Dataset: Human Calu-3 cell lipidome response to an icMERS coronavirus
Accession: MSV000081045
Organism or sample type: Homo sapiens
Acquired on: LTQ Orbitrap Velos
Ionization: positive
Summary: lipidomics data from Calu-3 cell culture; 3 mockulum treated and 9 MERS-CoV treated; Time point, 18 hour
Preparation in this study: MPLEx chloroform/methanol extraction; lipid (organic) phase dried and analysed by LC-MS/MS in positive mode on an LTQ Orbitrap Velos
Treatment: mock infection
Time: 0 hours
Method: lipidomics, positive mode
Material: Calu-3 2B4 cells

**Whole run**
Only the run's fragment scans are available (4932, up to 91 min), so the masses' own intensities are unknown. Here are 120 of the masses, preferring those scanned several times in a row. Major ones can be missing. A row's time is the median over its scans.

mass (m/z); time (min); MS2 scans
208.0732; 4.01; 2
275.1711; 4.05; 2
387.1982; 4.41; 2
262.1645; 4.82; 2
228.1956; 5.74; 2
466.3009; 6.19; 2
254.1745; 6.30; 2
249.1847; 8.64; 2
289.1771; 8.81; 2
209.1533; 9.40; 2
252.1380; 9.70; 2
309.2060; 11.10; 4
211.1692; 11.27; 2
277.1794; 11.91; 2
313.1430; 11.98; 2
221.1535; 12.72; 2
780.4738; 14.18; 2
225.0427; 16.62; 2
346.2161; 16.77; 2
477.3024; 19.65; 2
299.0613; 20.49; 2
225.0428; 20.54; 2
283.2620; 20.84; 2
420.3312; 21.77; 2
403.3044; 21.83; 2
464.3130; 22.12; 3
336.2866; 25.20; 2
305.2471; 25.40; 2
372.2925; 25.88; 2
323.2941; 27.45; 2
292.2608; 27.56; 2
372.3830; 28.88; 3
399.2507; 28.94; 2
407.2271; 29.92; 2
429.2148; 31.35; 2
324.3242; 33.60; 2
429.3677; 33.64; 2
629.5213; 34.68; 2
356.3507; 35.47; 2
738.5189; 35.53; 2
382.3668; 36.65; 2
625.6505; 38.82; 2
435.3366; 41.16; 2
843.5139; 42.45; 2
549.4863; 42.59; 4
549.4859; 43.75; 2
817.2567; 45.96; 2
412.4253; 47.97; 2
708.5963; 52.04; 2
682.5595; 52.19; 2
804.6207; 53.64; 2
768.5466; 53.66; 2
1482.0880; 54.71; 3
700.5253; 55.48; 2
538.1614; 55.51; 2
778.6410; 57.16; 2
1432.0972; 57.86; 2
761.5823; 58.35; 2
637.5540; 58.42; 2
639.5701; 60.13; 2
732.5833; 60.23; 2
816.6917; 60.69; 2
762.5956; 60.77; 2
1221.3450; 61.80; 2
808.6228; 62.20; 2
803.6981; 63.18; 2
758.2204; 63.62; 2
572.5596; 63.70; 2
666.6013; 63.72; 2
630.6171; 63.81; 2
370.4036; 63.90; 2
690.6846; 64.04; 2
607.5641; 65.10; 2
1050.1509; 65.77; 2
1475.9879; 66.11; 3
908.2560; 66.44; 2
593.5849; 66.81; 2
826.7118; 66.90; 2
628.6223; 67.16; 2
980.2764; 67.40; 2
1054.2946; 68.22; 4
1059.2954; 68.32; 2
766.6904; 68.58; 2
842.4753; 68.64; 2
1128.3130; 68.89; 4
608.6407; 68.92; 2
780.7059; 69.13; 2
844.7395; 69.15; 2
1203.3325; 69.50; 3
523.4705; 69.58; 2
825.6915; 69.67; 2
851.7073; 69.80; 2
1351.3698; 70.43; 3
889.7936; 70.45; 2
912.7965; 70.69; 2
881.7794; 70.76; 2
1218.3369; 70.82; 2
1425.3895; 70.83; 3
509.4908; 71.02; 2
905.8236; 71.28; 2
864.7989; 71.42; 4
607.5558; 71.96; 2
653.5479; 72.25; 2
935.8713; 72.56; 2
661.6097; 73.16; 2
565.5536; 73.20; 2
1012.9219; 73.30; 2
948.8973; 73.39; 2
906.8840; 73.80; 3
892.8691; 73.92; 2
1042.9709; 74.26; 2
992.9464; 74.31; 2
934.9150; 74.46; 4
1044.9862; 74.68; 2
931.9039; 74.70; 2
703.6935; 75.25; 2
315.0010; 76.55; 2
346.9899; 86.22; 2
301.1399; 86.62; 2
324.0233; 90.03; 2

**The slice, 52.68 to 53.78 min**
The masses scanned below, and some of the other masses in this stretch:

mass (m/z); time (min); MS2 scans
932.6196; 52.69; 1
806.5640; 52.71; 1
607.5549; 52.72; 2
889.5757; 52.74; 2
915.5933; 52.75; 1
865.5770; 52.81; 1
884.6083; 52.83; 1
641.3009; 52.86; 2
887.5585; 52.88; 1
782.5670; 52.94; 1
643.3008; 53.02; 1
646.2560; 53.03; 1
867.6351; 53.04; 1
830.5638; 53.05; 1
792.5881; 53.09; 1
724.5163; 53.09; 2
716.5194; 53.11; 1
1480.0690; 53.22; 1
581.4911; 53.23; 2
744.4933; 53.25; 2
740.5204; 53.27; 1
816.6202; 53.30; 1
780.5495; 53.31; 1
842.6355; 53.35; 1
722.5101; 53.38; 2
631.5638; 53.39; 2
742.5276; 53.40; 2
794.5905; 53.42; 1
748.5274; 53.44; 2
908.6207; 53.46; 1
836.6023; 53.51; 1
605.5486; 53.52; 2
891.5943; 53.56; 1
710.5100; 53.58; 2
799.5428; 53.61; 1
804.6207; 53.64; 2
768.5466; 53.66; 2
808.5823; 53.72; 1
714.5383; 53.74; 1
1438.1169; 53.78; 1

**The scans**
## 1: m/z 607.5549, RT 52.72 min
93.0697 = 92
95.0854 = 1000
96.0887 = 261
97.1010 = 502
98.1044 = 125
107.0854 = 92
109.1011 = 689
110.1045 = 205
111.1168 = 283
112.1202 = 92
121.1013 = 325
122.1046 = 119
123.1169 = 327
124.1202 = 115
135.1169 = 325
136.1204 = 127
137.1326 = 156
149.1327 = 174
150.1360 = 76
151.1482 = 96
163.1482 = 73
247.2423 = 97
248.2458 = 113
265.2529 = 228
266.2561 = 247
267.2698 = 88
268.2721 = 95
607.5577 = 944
Best ion formula, uncertain: C39H73O4+.

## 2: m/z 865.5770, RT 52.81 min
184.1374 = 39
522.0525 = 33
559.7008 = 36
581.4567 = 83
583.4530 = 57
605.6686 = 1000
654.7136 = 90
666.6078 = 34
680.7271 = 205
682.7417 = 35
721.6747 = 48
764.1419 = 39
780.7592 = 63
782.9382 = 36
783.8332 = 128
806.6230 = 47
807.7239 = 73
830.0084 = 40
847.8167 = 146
Best ion formula, uncertain: C45H86O13P+. Another ion of the same compound would help confirm this. Some main peaks are unassigned, so the spectrum may be mixed.

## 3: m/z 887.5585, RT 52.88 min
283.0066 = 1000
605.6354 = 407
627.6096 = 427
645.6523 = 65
C45H85NaO13P+; most likely C45H85O13P as [M+Na]+. No structure assigned. A better scan would help confirm this.
Peaks:
- 627.6096 = C43H79O2+

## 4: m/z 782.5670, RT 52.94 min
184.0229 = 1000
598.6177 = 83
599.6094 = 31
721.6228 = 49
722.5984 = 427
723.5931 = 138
The ion is C44H81NO8P+. A better scan would help confirm this.

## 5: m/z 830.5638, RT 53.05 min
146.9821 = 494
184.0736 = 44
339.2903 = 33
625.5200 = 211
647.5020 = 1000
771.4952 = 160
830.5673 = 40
C46H82NNaO8P+; most likely C46H82NO8P as [M+Na]+. No structure assigned. Likely class: Glycerophospholipids.
Peaks:
- 146.9821 = C2H5NaO4P+
- 771.4952 = C43H73NaO8P+
- 830.5673 = C46H82NNaO8P+ precursor

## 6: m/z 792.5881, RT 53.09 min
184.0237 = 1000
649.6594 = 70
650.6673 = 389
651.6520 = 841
Best ion formula, uncertain: C46H83NO7P+. Some main peaks are unassigned, so the spectrum may be mixed.

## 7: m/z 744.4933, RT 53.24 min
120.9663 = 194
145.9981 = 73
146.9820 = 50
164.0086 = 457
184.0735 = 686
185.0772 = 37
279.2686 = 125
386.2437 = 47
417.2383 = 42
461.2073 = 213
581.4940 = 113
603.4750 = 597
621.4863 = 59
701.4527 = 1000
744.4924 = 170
The ion is C41H72NNaO7P+. Likely class: Glycerophospholipids.
Peaks:
- 145.9981 = C2H6NNaO3P+
- 146.9820 = C2H5NaO4P+
- 164.0086 = C2H8NNaO4P+
- 279.2686 = C19H35O+
- 461.2073 = C23H35NaO6P+
- 603.4750 = C39H64NaO3+
- 701.4527 = C39H67NaO7P+
- 744.4924 = C41H72NNaO7P+ precursor

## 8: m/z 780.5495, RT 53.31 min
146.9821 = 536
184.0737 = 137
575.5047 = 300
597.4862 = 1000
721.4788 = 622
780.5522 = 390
C42H80NNaO8P+; most likely C42H80NO8P as [M+Na]+. No structure assigned. Likely class: Glycerophospholipids.
Peaks:
- 146.9821 = C2H5NaO4P+
- 721.4788 = C39H71NaO8P+
- 780.5522 = C42H80NNaO8P+ precursor

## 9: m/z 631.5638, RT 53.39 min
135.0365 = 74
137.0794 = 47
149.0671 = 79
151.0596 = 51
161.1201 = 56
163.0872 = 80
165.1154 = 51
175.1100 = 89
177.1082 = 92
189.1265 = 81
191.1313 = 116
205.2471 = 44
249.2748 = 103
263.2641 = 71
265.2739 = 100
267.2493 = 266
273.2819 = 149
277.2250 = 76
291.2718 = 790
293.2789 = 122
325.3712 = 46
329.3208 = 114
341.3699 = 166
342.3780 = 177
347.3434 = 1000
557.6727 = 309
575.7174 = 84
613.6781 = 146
Best ion formula, uncertain: C41H75O4+. Some main peaks are unassigned, so the spectrum may be mixed.

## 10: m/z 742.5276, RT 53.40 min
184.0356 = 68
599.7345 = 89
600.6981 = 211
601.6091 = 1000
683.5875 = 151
Best ion formula, uncertain: C41H75NO8P+. The selected precursor is its M+2 isotope peak.

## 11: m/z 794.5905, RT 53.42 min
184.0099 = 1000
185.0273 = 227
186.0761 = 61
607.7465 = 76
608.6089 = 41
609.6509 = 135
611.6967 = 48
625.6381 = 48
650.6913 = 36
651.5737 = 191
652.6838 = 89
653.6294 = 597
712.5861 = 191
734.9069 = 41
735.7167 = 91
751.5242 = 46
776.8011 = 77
Best ion formula, uncertain: C42H85NO10P+. A better scan would help confirm this.

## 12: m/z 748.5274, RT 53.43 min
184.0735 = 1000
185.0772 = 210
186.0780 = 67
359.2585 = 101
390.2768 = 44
The ion is C43H75NO7P+. Likely class: Glycerophospholipids.
Peaks:
- 184.0735 = C5H15NO4P+
- 359.2585 = C23H35O3+
- 390.2768 = C20H41NO4P+

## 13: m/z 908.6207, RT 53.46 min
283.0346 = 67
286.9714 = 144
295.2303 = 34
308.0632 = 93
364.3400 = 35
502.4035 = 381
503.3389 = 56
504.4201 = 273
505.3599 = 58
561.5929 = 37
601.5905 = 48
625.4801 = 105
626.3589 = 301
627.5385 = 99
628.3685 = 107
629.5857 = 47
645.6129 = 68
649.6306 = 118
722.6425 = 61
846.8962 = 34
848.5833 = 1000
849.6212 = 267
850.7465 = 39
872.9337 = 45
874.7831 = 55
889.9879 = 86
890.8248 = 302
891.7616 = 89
Best ion formula, uncertain: C47H91NO13P+. A better scan would help confirm this.

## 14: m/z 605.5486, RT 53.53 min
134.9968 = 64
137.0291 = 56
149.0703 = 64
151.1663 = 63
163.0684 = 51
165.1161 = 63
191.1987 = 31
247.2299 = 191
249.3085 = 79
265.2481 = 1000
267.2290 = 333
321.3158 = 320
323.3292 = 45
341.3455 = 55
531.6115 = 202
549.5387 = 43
Best ion formula, uncertain: C39H73O4+. Some main peaks are unassigned, so the spectrum may be mixed.

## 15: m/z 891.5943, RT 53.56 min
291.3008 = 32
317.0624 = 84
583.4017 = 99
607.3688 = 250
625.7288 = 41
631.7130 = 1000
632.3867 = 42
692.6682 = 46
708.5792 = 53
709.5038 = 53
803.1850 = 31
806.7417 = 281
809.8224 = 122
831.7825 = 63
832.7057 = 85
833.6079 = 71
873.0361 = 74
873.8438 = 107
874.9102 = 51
Best ion formula, uncertain: C47H88O13P+. Another ion of the same compound would help confirm this. Some main peaks are unassigned, so the spectrum may be mixed.

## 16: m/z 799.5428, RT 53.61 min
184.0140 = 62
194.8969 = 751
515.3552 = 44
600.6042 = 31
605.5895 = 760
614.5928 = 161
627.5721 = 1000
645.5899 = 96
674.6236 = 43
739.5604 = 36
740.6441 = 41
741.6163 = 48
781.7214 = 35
Best ion formula, uncertain: C42H81NaO10P+.
Peaks:
- 605.5895 = C40H77O3+
- 627.5721 = C40H76NaO3+

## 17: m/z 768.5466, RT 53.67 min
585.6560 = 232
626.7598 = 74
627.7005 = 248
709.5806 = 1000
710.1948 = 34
Best ion formula, uncertain: C41H80NNaO8P+. A better scan would help confirm this.

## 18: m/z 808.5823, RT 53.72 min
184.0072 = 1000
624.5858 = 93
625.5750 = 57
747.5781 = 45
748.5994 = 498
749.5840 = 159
Best ion formula, uncertain: C46H83NO8P+. A better scan would help confirm this.
Peaks:
- 625.5750 = C39H77O5+
- 749.5840 = C45H82O6P+

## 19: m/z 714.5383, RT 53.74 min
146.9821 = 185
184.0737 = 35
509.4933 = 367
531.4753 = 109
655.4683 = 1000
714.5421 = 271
Likely the lipid PC O-30:0 (C38H78NO7P, [M+Na]+).
Peaks:
- 146.9821 = C2H5NaO4P+
- 509.4933 = C33H65O3+
- 655.4683 = C35H69NaO7P+
- 714.5421 = C38H78NNaO7P+ precursor

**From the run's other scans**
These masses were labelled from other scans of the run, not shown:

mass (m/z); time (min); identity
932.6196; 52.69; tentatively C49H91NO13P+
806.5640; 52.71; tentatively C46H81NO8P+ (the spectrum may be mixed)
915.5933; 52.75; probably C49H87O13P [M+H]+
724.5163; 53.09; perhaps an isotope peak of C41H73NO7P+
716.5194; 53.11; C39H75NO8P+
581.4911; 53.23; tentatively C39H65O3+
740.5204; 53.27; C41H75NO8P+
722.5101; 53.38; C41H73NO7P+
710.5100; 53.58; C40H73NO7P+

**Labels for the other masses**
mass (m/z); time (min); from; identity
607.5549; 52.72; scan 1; perhaps an isotope peak of C39H73O4+
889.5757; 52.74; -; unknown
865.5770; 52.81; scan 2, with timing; probably [M+H]+ of the molecule that gives 887.5585 (C45H85O13P)
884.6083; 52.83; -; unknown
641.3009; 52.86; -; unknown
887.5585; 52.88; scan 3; probably C45H85O13P [M+Na]+
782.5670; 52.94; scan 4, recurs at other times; probably C44H81NO8P+ (perhaps background, or a peak's tail)
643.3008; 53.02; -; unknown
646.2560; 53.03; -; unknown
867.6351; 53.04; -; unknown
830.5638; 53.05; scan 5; probably C46H82NO8P [M+Na]+
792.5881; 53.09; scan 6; tentatively C46H83NO7P+ (the spectrum may be mixed)
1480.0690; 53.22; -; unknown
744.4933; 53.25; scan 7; C41H72NNaO7P+
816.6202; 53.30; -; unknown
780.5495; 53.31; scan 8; probably C42H80NO8P [M+Na]+
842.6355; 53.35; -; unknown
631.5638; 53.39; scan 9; tentatively C41H75O4+ (the spectrum may be mixed)
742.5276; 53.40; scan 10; perhaps an isotope peak of C41H75NO8P+
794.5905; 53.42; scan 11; tentatively C42H85NO10P+
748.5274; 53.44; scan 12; C43H75NO7P+
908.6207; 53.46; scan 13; tentatively C47H91NO13P+
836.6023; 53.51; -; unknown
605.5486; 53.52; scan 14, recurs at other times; tentatively C39H73O4+ (the spectrum may be mixed) (perhaps background, or a peak's tail)
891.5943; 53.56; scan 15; tentatively C47H88O13P+ (the spectrum may be mixed)
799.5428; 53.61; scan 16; tentatively C42H81NaO10P+
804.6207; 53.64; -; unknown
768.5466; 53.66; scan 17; tentatively C41H80NNaO8P+
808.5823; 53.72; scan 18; tentatively C46H83NO8P+
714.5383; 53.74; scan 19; likely PC O-30:0, C38H78NO7P [M+Na]+
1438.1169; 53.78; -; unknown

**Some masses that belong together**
- At 52.88 min, 2 masses probably come from one molecule, C45H85O13P: 887.5585 [M+Na]+ and 865.5770 [M+H]+.